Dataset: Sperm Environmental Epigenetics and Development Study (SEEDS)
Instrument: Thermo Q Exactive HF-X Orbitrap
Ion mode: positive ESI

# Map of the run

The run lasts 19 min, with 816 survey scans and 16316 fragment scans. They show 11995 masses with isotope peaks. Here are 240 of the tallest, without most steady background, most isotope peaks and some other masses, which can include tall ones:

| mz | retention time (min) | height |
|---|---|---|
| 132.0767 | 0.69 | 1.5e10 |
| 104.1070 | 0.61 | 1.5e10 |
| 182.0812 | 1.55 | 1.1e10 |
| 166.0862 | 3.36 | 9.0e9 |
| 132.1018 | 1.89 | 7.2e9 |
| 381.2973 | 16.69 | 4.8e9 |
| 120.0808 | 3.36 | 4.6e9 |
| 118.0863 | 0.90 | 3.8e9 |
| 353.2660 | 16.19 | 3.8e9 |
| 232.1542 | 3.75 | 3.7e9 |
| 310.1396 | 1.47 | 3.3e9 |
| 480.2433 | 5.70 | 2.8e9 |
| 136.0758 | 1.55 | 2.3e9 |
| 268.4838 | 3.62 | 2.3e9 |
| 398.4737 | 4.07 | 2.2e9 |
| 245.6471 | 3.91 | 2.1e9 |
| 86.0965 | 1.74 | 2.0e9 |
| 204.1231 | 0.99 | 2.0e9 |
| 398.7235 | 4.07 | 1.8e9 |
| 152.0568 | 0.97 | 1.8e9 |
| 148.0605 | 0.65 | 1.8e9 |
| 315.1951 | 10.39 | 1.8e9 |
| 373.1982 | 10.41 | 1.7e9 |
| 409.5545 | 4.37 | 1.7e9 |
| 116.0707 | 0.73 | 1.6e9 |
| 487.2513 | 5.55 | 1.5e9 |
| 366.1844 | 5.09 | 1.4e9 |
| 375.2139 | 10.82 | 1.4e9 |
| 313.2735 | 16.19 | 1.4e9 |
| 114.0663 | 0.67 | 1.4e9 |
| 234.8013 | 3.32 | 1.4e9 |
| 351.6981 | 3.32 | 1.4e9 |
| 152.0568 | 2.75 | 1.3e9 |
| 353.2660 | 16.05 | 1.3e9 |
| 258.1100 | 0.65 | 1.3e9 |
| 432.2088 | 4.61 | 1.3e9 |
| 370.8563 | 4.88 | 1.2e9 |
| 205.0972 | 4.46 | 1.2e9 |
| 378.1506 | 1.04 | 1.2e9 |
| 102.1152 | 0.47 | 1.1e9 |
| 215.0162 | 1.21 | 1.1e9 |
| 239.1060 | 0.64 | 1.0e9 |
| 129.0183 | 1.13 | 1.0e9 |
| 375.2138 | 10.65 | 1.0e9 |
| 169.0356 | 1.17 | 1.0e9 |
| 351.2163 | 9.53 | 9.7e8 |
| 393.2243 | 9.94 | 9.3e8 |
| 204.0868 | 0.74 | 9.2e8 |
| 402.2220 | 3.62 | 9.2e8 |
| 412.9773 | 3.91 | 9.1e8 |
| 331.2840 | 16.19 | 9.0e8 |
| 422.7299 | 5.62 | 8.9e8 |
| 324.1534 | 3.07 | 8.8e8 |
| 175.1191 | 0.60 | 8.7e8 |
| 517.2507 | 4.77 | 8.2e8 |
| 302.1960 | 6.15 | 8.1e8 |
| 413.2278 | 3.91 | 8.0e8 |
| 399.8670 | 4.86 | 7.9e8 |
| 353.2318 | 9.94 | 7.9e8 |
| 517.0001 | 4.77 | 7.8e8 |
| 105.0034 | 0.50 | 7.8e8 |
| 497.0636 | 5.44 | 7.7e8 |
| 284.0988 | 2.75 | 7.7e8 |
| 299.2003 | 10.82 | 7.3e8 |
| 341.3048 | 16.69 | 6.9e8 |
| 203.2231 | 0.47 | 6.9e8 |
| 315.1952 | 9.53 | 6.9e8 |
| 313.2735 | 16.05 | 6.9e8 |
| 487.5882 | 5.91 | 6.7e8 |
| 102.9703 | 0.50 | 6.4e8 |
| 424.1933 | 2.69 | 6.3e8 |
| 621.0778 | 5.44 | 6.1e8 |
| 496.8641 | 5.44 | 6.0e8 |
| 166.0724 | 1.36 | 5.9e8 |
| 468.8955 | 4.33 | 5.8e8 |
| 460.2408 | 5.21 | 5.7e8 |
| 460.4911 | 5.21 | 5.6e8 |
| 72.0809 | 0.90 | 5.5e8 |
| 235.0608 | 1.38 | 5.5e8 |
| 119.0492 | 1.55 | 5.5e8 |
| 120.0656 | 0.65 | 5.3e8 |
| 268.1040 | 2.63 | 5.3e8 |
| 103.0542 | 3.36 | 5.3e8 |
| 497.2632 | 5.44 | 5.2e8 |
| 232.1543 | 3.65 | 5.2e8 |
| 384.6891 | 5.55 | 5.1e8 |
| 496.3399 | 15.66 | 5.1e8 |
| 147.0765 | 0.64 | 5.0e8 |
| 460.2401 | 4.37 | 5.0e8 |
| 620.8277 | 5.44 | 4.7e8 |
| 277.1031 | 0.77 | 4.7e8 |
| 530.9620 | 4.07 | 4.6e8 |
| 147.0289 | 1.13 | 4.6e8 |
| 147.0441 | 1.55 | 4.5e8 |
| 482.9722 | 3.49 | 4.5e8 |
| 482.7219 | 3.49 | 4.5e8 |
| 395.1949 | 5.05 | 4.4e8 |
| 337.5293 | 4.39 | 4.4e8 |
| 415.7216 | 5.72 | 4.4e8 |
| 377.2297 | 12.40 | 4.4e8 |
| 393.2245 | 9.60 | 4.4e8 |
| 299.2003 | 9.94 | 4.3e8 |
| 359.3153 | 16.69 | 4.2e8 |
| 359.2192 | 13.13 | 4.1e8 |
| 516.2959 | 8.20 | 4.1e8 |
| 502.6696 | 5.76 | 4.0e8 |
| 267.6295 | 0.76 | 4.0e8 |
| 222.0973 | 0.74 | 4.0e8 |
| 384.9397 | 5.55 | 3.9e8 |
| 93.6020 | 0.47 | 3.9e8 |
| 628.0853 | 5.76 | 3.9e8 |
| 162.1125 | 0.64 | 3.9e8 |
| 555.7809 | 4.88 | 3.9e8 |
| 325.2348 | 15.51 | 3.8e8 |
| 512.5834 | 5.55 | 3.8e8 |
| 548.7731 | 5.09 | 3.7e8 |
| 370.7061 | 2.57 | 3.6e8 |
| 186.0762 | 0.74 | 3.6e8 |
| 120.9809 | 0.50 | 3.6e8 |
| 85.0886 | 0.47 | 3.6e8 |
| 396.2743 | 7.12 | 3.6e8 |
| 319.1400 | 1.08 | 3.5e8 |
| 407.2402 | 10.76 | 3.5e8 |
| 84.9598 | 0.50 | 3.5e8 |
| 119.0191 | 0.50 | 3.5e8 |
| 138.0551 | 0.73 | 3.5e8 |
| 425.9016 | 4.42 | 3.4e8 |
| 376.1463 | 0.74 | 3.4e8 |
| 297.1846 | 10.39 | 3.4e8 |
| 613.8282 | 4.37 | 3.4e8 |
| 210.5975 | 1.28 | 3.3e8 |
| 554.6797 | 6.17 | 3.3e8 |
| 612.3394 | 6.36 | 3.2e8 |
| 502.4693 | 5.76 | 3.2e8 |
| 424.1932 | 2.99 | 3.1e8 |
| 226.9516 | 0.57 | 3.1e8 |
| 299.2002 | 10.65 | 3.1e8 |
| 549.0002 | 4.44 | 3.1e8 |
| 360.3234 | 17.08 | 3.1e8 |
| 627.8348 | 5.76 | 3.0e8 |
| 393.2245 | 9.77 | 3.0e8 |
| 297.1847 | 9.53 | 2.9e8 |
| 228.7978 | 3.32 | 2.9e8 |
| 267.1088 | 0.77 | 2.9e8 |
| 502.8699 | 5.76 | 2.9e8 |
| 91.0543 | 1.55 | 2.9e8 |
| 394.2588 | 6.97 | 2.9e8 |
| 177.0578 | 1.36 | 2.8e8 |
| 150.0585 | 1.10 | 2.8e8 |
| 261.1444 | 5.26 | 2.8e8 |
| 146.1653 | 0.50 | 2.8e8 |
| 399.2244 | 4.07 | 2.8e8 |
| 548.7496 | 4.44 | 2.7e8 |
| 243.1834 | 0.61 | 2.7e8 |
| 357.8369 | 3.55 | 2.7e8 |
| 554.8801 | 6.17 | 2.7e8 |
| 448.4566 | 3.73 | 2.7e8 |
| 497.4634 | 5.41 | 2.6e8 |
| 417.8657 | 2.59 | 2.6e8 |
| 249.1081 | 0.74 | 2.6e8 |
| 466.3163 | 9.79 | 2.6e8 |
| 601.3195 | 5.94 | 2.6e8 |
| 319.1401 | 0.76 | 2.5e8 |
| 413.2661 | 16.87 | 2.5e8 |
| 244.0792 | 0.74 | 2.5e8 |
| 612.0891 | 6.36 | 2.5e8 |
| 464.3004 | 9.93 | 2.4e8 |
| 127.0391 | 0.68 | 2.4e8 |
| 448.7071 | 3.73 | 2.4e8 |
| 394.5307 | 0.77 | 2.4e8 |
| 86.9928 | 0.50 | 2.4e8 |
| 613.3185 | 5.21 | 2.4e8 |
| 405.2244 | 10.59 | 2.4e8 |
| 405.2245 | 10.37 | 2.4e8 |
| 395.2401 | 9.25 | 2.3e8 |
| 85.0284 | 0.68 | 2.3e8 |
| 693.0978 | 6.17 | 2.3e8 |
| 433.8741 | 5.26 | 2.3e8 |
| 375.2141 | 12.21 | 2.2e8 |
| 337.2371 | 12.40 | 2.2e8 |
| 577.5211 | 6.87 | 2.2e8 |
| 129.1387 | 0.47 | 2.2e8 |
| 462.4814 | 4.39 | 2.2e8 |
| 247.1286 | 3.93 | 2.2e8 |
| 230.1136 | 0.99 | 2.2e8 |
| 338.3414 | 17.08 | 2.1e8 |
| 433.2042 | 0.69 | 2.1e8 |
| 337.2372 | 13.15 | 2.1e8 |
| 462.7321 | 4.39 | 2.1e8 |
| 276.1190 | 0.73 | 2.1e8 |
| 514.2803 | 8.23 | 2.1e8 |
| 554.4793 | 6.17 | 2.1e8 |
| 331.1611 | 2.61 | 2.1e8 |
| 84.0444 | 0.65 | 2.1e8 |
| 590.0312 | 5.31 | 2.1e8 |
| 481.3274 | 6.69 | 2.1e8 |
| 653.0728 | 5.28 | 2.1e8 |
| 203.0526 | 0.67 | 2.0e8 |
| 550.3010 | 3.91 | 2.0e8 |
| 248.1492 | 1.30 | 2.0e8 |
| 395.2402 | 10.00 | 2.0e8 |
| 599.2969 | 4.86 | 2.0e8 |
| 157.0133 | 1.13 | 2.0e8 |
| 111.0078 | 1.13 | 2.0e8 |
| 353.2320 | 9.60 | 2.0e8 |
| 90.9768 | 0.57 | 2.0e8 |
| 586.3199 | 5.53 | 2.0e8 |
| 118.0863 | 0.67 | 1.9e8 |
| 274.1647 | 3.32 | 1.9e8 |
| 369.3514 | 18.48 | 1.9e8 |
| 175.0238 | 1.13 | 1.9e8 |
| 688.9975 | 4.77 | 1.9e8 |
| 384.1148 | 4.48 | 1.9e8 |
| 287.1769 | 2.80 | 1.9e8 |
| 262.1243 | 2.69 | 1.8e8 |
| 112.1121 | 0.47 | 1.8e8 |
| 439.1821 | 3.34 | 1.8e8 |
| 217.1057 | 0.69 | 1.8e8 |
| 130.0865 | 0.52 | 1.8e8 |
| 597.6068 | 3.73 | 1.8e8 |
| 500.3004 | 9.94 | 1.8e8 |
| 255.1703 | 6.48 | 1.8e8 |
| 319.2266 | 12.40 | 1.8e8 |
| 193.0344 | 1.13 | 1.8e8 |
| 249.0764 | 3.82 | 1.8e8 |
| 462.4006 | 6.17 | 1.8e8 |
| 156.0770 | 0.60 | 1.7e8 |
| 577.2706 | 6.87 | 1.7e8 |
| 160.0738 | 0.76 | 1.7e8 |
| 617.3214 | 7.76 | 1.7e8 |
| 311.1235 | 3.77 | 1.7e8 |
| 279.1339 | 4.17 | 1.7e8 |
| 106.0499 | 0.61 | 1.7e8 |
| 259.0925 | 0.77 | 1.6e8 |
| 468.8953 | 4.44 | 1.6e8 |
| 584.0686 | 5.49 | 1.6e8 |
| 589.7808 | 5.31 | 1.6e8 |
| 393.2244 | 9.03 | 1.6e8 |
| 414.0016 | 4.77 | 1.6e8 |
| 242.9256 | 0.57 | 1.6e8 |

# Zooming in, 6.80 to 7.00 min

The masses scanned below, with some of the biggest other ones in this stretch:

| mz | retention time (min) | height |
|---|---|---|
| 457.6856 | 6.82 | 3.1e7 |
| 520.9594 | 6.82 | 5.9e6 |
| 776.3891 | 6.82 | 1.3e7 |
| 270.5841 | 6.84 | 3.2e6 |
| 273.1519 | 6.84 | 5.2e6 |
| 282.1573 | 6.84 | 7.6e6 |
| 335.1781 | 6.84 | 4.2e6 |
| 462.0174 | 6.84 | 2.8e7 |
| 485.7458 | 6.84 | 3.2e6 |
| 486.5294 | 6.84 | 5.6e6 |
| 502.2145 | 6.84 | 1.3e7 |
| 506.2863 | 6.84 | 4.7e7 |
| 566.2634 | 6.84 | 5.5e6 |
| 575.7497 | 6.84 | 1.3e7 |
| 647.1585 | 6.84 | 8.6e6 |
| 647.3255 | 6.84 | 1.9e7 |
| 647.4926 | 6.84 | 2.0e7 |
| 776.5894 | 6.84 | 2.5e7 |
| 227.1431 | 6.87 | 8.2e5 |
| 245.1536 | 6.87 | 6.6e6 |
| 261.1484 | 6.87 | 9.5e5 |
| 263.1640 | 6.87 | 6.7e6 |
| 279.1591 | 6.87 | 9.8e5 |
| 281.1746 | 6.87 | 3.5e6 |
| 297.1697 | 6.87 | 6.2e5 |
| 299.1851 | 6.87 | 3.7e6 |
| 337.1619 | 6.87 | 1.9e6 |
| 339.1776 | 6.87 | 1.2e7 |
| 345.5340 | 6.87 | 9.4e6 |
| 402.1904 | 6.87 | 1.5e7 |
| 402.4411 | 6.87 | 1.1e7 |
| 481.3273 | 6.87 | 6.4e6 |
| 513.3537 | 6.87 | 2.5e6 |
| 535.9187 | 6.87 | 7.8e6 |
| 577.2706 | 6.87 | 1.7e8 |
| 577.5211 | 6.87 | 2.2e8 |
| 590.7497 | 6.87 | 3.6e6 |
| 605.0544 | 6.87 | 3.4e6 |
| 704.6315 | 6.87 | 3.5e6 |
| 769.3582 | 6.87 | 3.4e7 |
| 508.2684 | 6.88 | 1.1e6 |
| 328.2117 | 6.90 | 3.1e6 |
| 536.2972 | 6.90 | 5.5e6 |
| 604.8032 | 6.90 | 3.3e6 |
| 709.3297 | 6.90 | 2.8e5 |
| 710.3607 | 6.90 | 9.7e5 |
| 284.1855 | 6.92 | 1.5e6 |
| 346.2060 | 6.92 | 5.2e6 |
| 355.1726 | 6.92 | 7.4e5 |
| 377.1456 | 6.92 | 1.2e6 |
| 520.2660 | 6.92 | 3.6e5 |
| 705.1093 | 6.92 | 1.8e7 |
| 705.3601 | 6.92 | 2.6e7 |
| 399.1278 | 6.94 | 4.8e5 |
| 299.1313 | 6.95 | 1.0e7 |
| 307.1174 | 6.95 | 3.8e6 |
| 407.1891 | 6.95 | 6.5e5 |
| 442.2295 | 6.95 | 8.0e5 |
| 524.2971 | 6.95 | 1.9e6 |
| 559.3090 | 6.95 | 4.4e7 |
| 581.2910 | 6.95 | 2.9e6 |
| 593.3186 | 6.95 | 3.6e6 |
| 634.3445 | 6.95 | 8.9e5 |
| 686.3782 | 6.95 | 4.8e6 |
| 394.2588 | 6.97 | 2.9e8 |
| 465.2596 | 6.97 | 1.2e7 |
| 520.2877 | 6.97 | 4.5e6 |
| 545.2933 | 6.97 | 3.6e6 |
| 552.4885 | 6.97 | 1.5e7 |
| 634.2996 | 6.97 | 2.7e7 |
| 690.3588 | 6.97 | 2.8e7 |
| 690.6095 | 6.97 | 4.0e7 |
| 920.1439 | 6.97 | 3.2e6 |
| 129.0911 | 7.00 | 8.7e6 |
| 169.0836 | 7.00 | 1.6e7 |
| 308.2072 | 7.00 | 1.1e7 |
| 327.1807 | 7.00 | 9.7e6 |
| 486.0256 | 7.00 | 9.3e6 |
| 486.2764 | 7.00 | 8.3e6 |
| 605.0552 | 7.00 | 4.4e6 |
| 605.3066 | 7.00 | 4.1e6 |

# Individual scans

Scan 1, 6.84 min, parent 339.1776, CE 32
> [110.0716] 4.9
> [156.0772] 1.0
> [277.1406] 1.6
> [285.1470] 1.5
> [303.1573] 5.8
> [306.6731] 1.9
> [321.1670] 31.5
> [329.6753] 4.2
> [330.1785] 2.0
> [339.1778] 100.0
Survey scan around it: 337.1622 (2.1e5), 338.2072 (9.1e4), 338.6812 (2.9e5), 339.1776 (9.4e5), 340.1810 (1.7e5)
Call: Composition C16H28NaO6+; not identified further.
Peak formulas, by exact mass:
  277.1406: C14H22NaO4+
  321.1670: C16H26NaO5+
  339.1778: C16H28NaO6+ (precursor)
Structure candidates for C16H28O6 [M+Na]+, most likely first:
  CC(O)CCCC(O)C=CC1C(O)CC(O)C1CCC(=O)O 20%
  2,3,4,5-tetranor-thromboxane B1, CCCCCC(O)C=CC1OC(O)CC(O)C1CCC(=O)O 9%
  none of these 71%

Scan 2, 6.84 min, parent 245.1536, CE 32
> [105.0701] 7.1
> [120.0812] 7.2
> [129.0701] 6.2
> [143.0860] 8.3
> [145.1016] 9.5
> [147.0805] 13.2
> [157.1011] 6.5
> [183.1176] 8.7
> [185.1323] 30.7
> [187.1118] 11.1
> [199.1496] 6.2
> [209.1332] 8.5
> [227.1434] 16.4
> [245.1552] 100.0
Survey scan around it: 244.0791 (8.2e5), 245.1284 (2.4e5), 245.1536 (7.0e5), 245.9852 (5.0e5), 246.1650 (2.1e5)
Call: Precursor loses H2O to 227.1434, 2 H2O to 209.1332, C2H4O2 to 185.1323. Low-mass fragments fit 157.1011 C12H13+, 145.1016 C11H13+, 143.0860 C11H11+, 129.0701 C10H9+, 105.0701 C8H9+. Formula: undetermined. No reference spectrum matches.

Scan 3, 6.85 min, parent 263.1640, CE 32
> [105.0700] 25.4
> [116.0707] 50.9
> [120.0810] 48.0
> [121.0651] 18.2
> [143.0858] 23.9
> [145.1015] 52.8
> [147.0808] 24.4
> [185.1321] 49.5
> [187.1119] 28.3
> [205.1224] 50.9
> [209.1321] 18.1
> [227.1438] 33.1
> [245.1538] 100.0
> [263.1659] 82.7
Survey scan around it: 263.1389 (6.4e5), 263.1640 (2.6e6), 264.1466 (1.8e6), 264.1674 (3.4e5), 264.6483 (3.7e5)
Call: Precursor loses H2O to 245.1538, 2 H2O to 227.1438, 3 H2O to 209.1321. Low-mass fragments fit 145.1015 C11H13+, 143.0858 C11H11+, 121.0651 C8H9O+, 105.0700 C8H9+. Formula: undetermined. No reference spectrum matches.

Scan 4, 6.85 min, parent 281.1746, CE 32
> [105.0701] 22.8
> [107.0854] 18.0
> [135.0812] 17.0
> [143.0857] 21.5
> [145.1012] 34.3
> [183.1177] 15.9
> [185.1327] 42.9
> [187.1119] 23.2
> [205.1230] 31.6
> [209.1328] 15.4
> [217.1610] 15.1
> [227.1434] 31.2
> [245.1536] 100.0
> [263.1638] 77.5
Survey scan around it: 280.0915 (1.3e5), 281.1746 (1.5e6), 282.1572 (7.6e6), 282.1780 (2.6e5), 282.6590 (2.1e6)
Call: Composition C16H25O4+; not identified further.
Peak formulas, by exact mass:
  105.0701: C8H9+
  107.0854: C8H11+
  135.0812: C9H11O+
  143.0857: C11H11+
  145.1012: C11H13+
  183.1177: C14H15+
  185.1327: C14H17+
  187.1119: C13H15O+
  205.1230: C13H17O2+
  209.1328: C16H17+
  227.1434: C16H19O+
  245.1536: C16H21O2+
  263.1638: C16H23O3+

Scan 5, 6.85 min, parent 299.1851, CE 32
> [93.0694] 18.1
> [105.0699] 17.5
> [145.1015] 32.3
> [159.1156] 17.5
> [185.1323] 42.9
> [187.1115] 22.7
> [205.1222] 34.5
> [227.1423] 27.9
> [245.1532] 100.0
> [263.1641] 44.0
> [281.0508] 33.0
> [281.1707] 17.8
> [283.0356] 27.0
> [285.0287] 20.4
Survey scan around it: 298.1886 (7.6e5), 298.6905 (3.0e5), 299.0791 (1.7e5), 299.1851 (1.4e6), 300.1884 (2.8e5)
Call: Likely formula C16H26O5 ([M+H]+, ion C16H27O5+).
Peak formulas, by exact mass:
  93.0694: C7H9+
  105.0699: C8H9+
  145.1015: C11H13+
  185.1323: C14H17+
  187.1115: C13H15O+
  205.1222: C13H17O2+
  227.1423: C16H19O+
  245.1532: C16H21O2+
  263.1641: C16H23O3+

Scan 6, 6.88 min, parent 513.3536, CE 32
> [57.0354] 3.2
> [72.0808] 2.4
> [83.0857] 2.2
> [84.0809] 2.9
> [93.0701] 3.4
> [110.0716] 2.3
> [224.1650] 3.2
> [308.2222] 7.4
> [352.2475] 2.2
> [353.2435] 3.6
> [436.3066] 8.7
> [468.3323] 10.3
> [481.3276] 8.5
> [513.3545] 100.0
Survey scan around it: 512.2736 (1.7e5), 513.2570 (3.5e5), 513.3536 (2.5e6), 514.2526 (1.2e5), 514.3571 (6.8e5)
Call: Precursor loses CH4O to 481.3276, CH3NO to 468.3323. Formula candidates: C27H49N2O7+ 0.77. Assuming C27H49N2O7+: peaks explained: 481.3276 C26H45N2O6+, 468.3323 C26H46NO6+, 436.3066 C25H42NO5+, 353.2435 C19H33N2O4+, 352.2475 C20H34NO4+, 308.2222 C18H30NO3+, 224.1650 C13H22NO2+, 93.0701 C7H9+, 84.0809 C5H10N+, 83.0857 C6H11+, 72.0808 C4H10N+. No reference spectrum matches.

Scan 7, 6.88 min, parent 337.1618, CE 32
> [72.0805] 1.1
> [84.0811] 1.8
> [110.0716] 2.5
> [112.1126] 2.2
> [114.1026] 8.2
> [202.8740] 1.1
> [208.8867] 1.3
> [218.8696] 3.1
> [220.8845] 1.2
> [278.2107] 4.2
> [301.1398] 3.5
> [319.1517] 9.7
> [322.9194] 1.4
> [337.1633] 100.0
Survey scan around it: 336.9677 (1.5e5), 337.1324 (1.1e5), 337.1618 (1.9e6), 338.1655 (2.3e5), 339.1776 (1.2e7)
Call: Precursor loses H2O to 319.1517, 2 H2O to 301.1398. Low-mass fragments fit 114.1026 C5H12N3+, 112.1126 C7H14N+, 110.0716 C5H8N3+, 84.0811 C5H10N+, 72.0805 C4H10N+. Formula: undetermined. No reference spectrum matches.

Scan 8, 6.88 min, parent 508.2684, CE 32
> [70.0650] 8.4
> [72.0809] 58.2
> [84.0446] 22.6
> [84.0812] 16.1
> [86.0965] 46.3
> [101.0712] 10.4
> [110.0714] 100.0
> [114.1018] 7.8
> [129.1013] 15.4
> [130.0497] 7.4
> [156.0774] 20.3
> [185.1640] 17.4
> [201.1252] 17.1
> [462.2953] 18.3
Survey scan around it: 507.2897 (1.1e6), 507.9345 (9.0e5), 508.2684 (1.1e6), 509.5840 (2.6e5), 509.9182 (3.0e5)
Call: Low-mass fragments fit 130.0497 C5H8NO3+, 110.0714 C5H8N3+, 101.0712 C4H9N2O+, 86.0965 C5H12N+, 84.0812 C5H10N+, 84.0446 C4H6NO+, 72.0809 C4H10N+, 70.0650 C4H8N+. Formula: undetermined. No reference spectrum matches. The spectrum may be mixed.

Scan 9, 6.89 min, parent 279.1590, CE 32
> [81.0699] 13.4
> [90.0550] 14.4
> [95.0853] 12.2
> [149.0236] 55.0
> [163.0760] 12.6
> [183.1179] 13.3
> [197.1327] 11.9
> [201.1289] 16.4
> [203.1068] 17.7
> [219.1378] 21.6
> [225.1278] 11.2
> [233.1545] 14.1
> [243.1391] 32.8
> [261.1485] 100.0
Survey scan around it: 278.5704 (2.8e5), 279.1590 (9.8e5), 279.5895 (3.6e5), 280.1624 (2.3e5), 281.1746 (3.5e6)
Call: Likely formula C16H22O4 ([M+H]+, ion C16H23O4+).
Peak formulas, by exact mass:
  81.0699: C6H9+
  95.0853: C7H11+
  149.0236: C8H5O3+
  163.0760: C10H11O2+
  183.1179: C14H15+
  197.1327: C15H17+
  203.1068: C13H15O2+
  219.1378: C14H19O2+
  225.1278: C16H17O+
  233.1545: C15H21O2+
  243.1391: C16H19O2+
  261.1485: C16H21O3+

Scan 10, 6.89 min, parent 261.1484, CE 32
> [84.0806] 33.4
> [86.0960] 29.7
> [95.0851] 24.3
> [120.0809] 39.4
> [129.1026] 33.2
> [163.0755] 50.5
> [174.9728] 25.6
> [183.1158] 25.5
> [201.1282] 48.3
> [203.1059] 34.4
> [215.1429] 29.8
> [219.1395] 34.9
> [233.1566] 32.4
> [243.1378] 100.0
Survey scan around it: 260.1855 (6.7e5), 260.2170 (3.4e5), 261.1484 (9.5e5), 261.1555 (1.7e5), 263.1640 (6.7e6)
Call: Appears at about the same time as scan 9, and the two masses fit one molecule, C16H22O4, as [M+H]+ there and [M+H-H2O]+ here. Going by this scan only: Precursor loses H2O to 243.1378, CH2O2 to 215.1429, C2H4O2 to 201.1282. Low-mass fragments fit 129.1026 C6H13N2O+, 95.0851 C7H11+, 86.0960 C5H12N+, 84.0806 C5H10N+. Formula: undetermined. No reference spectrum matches.

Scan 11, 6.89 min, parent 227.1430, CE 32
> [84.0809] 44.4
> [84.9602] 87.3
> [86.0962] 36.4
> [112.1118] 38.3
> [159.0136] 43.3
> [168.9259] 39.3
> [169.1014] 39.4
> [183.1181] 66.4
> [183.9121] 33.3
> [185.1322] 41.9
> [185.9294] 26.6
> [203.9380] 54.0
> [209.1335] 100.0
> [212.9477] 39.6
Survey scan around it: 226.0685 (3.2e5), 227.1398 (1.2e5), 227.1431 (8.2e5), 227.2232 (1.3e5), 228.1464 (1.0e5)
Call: Comes out with scan 4, whose fragments include this mass, so it may be a piece formed before the scan. Without that clue: Precursor loses H2O to 209.1335, C2H2O to 185.1322. Low-mass fragments fit 169.1014 C13H13+. Formula: undetermined. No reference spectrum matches.

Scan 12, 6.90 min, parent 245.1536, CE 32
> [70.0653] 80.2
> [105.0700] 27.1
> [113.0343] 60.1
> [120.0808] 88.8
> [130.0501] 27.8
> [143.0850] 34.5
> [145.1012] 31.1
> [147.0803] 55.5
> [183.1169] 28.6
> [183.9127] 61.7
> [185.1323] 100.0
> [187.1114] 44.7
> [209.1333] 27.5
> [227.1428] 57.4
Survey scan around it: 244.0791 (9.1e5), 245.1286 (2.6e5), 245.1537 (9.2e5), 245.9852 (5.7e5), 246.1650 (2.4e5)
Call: Precursor loses H2O to 227.1428, 2 H2O to 209.1333, C2H4O2 to 185.1323. Low-mass fragments fit 145.1012 C11H13+, 105.0700 C8H9+, 70.0653 C4H8N+. Formula: undetermined. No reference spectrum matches.

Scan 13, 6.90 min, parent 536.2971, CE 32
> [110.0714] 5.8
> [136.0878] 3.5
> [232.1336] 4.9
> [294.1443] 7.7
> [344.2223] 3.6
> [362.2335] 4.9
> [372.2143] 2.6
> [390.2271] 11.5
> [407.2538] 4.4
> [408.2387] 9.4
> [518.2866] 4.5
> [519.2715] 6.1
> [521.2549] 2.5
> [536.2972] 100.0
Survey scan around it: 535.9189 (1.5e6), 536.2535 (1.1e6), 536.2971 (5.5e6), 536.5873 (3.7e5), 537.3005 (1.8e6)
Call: Precursor loses NH3 to 519.2715, H2O to 518.2866, C5H7NO3 to 407.2538. Formula candidates: C27H42N3O8+ 0.80; C28H38N7O4+ 0.16. The first would be C27H41N3O8 as [M+H]+. Assuming C27H42N3O8+: peaks explained: 519.2715 C27H39N2O8+, 518.2866 C27H40N3O7+, 408.2387 C22H34NO6+, 407.2538 C22H35N2O5+, 390.2271 C22H32NO5+, 362.2335 C21H32NO4+, 344.2223 C21H30NO3+, 294.1443 C14H20N3O4+, 232.1336 C14H18NO2+, 136.0878 C7H10N3+, 110.0714 C5H8N3+. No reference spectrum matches.

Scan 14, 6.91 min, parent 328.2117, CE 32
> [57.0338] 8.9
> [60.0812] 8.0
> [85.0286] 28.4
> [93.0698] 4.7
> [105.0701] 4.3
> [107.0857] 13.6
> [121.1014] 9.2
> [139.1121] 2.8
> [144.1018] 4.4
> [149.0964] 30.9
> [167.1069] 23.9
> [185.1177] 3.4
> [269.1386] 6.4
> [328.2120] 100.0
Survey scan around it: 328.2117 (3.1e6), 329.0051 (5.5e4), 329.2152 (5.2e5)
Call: Fragments are those of a acylcarnitine. Mass fits CAR 10:2;O, C17H29NO5, as [M+H]+. Only the carbons, unsaturation and extra oxygens of the chain are known.
Peak formulas, by exact mass:
  57.0338: C3H5O+
  60.0812: C3H10N+
  85.0286: C4H5O2+
  93.0698: C7H9+
  105.0701: C8H9+
  107.0857: C8H11+
  121.1014: C9H13+
  139.1121: C9H15O+
  144.1018: C7H14NO2+
  149.0964: C10H13O+
  167.1069: C10H15O2+
  185.1177: C10H17O3+
  269.1386: C14H21O5+
  328.2120: C17H30NO5+ (precursor)

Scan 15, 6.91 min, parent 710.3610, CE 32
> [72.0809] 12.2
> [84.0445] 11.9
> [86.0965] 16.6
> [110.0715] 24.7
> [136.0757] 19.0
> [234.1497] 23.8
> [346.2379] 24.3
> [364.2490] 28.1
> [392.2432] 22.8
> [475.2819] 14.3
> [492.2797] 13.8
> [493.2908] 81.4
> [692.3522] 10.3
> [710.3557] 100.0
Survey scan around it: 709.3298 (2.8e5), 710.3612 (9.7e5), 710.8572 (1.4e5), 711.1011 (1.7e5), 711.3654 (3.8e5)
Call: Precursor loses H2O to 692.3522. Low-mass fragments fit 136.0757 C8H10NO+, 110.0715 C5H8N3+, 86.0965 C5H12N+, 84.0445 C4H6NO+, 72.0809 C4H10N+. Formula: undetermined. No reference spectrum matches.

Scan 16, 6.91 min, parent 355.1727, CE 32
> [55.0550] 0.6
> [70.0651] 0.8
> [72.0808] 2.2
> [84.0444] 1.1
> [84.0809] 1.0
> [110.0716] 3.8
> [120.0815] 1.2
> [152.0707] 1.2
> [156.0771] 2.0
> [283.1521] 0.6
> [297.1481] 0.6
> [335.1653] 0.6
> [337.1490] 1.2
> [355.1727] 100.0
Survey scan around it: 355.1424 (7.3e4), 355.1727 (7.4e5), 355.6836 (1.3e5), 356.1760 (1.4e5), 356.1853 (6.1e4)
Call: Low-mass fragments fit 156.0771 C6H10N3O2+, 152.0707 C8H10NO2+, 120.0815 C8H10N+, 110.0716 C5H8N3+, 84.0809 C5H10N+, 84.0444 C4H6NO+, 72.0808 C4H10N+, 70.0651 C4H8N+. Formula candidates: C14H23N6O5+ 0.33. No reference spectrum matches.

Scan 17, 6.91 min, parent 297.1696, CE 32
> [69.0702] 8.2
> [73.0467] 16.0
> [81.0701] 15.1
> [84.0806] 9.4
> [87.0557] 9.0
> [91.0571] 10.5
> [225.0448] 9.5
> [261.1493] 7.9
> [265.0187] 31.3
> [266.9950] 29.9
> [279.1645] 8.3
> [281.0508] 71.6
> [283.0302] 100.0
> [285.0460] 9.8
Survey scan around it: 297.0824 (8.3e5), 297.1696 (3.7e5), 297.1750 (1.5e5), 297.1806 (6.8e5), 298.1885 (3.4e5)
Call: Reads as aluminium adduct ion (AlC15H28NOS+). The spectrum may be mixed.

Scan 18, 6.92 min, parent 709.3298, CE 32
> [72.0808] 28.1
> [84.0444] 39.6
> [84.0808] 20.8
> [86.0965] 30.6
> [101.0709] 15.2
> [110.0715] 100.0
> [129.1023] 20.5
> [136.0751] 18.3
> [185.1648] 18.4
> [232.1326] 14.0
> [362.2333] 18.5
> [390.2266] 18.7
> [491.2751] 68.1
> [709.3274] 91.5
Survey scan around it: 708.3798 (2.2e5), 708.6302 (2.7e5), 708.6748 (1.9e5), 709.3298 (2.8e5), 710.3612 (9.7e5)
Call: Low-mass fragments fit 129.1023 C6H13N2O+, 110.0715 C5H8N3+, 101.0709 C4H9N2O+, 86.0965 C5H12N+, 84.0808 C5H10N+, 84.0444 C4H6NO+, 72.0808 C4H10N+. Formula: undetermined. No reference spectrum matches. The spectrum may be mixed.

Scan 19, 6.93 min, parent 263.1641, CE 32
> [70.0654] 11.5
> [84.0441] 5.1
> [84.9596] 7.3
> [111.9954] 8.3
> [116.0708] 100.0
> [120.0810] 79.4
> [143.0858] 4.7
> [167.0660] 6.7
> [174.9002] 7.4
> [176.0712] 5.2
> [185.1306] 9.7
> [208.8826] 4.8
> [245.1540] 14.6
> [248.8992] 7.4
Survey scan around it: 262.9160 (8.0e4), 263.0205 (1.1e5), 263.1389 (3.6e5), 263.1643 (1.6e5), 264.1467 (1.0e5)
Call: Comes out with scan 5, and together they fit one molecule, C16H26O5, as [M+H]+ there and [M+H-2H2O]+ here. Going by this scan only: Low-mass fragments fit 84.0441 C4H6NO+, 70.0654 C4H8N+. Formula: undetermined. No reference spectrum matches. The spectrum may be mixed.

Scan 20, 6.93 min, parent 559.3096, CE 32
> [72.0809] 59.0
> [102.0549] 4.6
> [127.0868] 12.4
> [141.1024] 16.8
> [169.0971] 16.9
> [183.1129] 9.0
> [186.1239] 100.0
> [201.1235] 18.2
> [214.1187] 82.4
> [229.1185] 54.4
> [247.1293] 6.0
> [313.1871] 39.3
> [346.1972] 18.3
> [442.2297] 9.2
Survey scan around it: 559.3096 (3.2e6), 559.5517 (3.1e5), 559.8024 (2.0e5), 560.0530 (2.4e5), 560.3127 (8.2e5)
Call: Likely formula C24H42N6O9 ([M+H]+, ion C24H43N6O9+). Class: Carboxylic acids and derivatives.
Peak formulas, by exact mass:
  72.0809: C4H10N+
  102.0549: C4H8NO2+
  127.0868: C6H11N2O+
  141.1024: C7H13N2O+
  169.0971: C8H13N2O2+
  183.1129: C9H15N2O2+
  186.1239: C8H16N3O2+
  201.1235: C9H17N2O3+
  214.1187: C9H16N3O3+
  229.1185: C10H17N2O4+
  247.1293: C10H19N2O5+
  346.1972: C15H28N3O6+
  442.2297: C19H32N5O7+
Structure candidates for C24H42N6O9 [M+H]+, most likely first:
  CC(C)C(NC(=O)C(CCC(=O)O)NC(=O)C(NC(=O)C(NC(=O)C(N)CC(N)=O)C(C)C)C(C)C)C(=O)O (in silico) 15%
  none of these 85%

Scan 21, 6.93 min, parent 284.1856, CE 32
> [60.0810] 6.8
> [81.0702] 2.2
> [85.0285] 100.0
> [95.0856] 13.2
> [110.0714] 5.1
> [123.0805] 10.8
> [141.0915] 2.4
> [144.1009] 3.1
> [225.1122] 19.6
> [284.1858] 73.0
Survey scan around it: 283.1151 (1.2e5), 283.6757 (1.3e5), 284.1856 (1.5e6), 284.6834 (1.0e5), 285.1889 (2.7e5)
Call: Level 3: CAR 8:2 | C15H25NO4 | [M+H]+.
Peak formulas, by exact mass:
  60.0810: C3H10N+
  85.0285: C4H5O2+
  95.0856: C7H11+
  123.0805: C8H11O+
  225.1122: C12H17O4+
  284.1858: C15H26NO4+ (precursor)

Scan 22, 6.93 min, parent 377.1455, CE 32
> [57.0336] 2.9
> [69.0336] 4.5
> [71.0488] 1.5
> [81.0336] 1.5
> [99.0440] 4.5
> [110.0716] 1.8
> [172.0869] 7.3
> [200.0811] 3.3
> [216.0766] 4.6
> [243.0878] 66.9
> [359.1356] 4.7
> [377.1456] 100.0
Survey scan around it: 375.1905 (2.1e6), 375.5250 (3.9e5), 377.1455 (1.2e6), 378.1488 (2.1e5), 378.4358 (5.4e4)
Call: Level 2: Riboflavin | C17H20N4O6 | [M+H]+ | c12cc(C)c(C)cc1nc1c(=O)[nH]c(=O)nc-1n2CC(O)C(O)C(O)CO. Class: Organoheterocyclic compounds / Pteridines and derivatives.
Peak formulas, by exact mass:
  57.0336: C3H5O+
  69.0336: C4H5O+
  71.0488: C4H7O+
  81.0336: C5H5O+
  99.0440: C5H7O2+
  172.0869: C10H10N3+
  200.0811: C11H10N3O+
  216.0766: C11H10N3O2+
  243.0878: C12H11N4O2+ (*n1c2nc(=O)[nH]c(=O)c-2nc2cc(C)c(C)cc21)
  359.1356: C17H19N4O5+
  377.1456: C17H21N4O6+ (precursor)

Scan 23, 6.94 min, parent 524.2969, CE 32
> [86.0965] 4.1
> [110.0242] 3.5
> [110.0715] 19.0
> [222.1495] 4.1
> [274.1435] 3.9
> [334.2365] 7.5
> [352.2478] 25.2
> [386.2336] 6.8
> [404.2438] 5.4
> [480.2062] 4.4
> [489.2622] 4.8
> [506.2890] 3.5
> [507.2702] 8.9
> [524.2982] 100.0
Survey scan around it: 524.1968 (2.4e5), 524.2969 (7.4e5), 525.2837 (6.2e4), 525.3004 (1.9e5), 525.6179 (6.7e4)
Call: Best ion formula, uncertain: C26H42N3O8+. This ion alone may not settle the call.
Peak formulas, by exact mass:
  86.0965: C5H12N+
  110.0242: C5H4NO2+
  110.0715: C5H8N3+
  222.1495: C13H20NO2+
  274.1435: C16H20NO3+
  352.2478: C20H34NO4+
  386.2336: C23H32NO4+
  404.2438: C23H34NO5+
  507.2702: C26H39N2O8+
  524.2982: C26H42N3O8+ (precursor)

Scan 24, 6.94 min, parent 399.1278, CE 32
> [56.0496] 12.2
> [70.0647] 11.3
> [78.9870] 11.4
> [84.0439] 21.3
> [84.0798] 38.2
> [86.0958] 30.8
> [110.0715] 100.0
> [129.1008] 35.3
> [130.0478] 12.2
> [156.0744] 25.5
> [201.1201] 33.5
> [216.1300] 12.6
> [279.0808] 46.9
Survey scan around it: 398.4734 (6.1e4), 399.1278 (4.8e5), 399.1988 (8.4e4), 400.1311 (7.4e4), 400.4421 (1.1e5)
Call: Low-mass fragments fit 110.0715 C5H8N3+, 84.0439 C4H6NO+, 70.0647 C4H8N+, 56.0496 C3H6N+. Formula: undetermined. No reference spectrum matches.

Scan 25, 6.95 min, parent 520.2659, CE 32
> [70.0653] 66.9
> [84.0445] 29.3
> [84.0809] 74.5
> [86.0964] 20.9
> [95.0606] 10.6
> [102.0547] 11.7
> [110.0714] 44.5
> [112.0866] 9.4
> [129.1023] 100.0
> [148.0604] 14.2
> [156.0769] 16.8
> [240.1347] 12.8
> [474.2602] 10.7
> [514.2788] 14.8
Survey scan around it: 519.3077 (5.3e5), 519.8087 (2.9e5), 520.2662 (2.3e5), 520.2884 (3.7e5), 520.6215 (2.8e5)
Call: Formula candidates: C26H38N3O8+ 0.51. The first would be C26H37N3O8 as [M+H]+. Assuming C26H38N3O8+: assigned product ions: 474.2602 C25H36N3O6+, 240.1347 C11H18N3O3+, 156.0769 C6H10N3O2+, 148.0604 C5H10NO4+, 129.1023 C6H13N2O+, 112.0866 C5H10N3+, 110.0714 C5H8N3+, 102.0547 C4H8NO2+, 95.0606 C5H7N2+, 86.0964 C5H12N+, 84.0809 C5H10N+, 84.0445 C4H6NO+, 70.0653 C4H8N+. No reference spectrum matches. The spectrum may be mixed.

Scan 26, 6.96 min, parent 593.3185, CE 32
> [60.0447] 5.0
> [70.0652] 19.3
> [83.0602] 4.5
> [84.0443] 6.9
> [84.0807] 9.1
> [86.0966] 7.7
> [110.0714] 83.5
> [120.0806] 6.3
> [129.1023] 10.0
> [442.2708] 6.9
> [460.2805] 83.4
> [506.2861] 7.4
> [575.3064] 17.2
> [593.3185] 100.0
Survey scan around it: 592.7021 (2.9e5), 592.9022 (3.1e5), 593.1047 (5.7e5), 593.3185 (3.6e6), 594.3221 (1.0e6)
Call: Formula candidates: C29H45N4O9+ 0.63. The first would be C29H44N4O9 as [M+H]+. Assuming C29H45N4O9+: assigned ions: 575.3064 C29H43N4O8+, 506.2861 C26H40N3O7+, 460.2805 C25H38N3O5+, 442.2708 C25H36N3O4+, 129.1023 C6H13N2O+, 120.0806 C8H10N+, 110.0714 C5H8N3+, 86.0966 C5H12N+, 84.0807 C5H10N+, 84.0443 C4H6NO+, 83.0602 C4H7N2+, 70.0652 C4H8N+, 60.0447 C2H6NO+. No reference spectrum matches.

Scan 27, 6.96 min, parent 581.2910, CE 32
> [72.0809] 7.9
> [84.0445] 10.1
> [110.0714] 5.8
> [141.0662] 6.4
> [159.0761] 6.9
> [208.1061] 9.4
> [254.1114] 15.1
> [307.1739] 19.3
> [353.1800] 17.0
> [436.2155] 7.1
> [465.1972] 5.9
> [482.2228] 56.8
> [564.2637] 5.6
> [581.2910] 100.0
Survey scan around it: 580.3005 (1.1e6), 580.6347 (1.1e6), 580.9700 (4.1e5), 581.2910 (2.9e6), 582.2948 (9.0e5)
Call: Elutes with scan 20, and together they fit one molecule, C24H42N6O9, as [M+H]+ there and [M+Na]+ here. That would make the ion C24H42N6NaO9+.
Peak formulas, by exact mass:
  72.0809: C4H10N+
  84.0445: C4H6NO+
  110.0714: C5H8N3+
  141.0662: C6H9N2O2+
  159.0761: C6H11N2O3+
  208.1061: C8H15N3NaO2+
  254.1114: C9H17N3NaO4+
  436.2155: C18H31N5NaO6+
  482.2228: C19H33N5NaO8+
  564.2637: C24H39N5NaO9+
  581.2910: C24H42N6NaO9+ (precursor)
Structure candidates for C24H42N6O9 [M+Na]+, most likely first:
  CC(C)C(NC(=O)C(CCC(=O)O)NC(=O)C(NC(=O)C(NC(=O)C(N)CC(N)=O)C(C)C)C(C)C)C(=O)O (in silico) 18%
  none of these 82%

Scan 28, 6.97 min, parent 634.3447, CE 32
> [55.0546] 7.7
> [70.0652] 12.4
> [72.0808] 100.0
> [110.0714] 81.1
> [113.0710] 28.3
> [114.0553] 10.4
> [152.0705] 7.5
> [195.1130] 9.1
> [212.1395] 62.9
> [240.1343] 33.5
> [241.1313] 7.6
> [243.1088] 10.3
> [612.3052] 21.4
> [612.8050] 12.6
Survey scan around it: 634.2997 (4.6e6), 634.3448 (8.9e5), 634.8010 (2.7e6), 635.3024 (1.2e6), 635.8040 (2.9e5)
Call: Low-mass fragments fit 152.0705 C8H10NO2+, 114.0553 C5H8NO2+, 113.0710 C5H9N2O+, 110.0714 C5H8N3+, 72.0808 C4H10N+, 70.0652 C4H8N+, 55.0546 C4H7+. Formula candidates: C31H48N5O9+ 0.25. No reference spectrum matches. The spectrum may be mixed.

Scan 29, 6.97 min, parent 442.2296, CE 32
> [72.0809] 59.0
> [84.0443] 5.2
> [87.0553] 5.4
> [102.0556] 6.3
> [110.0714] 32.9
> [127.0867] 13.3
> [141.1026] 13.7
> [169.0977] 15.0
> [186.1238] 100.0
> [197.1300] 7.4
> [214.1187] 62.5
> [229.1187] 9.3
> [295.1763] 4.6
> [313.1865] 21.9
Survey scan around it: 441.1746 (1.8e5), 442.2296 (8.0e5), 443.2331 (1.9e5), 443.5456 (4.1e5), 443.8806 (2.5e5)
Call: Best ion formula, uncertain: C19H32N5O7+.
Peak formulas, by exact mass:
  72.0809: C4H10N+
  84.0443: C4H6NO+
  87.0553: C3H7N2O+
  102.0556: C4H8NO2+
  110.0714: C5H8N3+
  127.0867: C6H11N2O+
  141.1026: C7H13N2O+
  169.0977: C8H13N2O2+
  186.1238: C8H16N3O2+
  214.1187: C9H16N3O3+
  229.1187: C10H17N2O4+
  313.1865: C14H25N4O4+

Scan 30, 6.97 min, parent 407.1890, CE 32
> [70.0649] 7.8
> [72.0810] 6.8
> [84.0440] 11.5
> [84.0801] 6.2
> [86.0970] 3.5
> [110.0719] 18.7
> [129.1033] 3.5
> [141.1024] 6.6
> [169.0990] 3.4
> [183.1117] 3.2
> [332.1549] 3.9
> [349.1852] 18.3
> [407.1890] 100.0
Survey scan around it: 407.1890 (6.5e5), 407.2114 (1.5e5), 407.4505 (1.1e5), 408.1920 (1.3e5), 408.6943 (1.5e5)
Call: Low-mass fragments fit 141.1024 C7H13N2O+, 86.0970 C5H12N+, 84.0440 C4H6NO+, 72.0810 C4H10N+, 70.0649 C4H8N+. Formula: undetermined. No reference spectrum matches.

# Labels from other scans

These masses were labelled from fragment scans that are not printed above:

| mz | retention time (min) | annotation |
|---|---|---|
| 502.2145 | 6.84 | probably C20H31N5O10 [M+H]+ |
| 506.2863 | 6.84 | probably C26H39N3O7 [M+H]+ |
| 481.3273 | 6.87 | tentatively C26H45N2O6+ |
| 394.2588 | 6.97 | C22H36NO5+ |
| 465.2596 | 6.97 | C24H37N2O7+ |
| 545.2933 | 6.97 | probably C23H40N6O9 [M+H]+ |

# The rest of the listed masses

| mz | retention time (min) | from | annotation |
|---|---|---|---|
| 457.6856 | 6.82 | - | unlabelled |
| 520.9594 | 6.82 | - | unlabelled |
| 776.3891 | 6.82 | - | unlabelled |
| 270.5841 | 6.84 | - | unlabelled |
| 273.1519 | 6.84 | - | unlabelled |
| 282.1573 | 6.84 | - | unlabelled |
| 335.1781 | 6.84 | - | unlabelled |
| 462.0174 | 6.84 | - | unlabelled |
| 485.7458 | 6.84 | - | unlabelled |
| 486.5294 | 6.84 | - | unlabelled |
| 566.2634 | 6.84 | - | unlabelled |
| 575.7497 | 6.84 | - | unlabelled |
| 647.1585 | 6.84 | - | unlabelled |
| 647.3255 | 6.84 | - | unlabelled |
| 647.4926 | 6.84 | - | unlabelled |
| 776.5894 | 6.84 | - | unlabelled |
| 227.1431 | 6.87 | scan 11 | unlabelled |
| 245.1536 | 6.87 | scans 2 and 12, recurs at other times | unlabelled (perhaps background, or a peak's tail) |
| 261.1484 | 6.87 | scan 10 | unlabelled |
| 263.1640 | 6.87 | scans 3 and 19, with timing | probably [M+H-2H2O]+ of the molecule that gives 299.1851 (C16H26O5) |
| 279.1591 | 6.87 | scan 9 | probably C16H22O4 [M+H]+ |
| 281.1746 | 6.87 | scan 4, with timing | probably [M+H-H2O]+ of the molecule that gives 299.1851 (C16H26O5) |
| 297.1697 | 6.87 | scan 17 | probably an aluminium adduct ion |
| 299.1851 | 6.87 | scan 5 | probably C16H26O5 [M+H]+ |
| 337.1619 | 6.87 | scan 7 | unlabelled |
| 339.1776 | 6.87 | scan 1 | C16H28NaO6+ |
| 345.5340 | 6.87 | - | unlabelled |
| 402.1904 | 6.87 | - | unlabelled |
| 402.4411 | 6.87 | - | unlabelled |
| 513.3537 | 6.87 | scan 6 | unlabelled |
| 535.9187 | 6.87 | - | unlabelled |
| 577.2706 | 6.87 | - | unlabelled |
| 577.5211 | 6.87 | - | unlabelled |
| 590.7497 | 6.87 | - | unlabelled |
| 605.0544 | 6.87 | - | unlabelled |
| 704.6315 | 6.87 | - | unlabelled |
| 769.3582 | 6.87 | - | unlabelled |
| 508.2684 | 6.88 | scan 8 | unlabelled |
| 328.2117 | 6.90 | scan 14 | CAR 10:2;O, C17H29NO5 [M+H]+ |
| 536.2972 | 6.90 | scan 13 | unlabelled |
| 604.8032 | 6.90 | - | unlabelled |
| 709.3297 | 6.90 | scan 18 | unlabelled |
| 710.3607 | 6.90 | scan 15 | unlabelled |
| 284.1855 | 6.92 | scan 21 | CAR 8:2, C15H25NO4 [M+H]+ |
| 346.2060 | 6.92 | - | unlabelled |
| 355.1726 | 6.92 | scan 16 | unlabelled |
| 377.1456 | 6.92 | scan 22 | putatively Riboflavin, C17H20N4O6 [M+H]+ |
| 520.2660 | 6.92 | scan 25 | unlabelled |
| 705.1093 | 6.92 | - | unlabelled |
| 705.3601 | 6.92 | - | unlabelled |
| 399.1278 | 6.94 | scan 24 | unlabelled |
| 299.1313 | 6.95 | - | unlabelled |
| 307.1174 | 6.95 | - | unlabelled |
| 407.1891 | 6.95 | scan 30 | unlabelled |
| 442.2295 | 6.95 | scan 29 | tentatively C19H32N5O7+ |
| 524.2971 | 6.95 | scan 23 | tentatively C26H42N3O8+ |
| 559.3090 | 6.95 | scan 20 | probably C24H42N6O9 [M+H]+ |
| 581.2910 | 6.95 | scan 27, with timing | probably [M+Na]+ of the molecule that gives 559.3090 (C24H42N6O9) |
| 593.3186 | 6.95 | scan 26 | unlabelled |
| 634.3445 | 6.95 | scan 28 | unlabelled |
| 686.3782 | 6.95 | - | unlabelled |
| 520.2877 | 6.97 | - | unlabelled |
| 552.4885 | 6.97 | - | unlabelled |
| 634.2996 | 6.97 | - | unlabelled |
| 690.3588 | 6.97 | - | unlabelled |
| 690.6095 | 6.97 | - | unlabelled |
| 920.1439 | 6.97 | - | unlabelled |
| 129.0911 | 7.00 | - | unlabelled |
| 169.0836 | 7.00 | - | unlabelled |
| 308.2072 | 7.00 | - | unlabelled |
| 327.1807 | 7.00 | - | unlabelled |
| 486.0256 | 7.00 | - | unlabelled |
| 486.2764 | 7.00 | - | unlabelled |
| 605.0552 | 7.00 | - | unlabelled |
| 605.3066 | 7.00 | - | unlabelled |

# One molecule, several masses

- At 6.87 min, 3 masses probably come from one molecule, C16H26O5: 299.1851 [M+H]+, 281.1746 [M+H-H2O]+ and 263.1640 [M+H-2H2O]+.
- At 6.95 min, 2 masses probably come from one molecule, C24H42N6O9: 559.3090 [M+H]+ and 581.2910 [M+Na]+.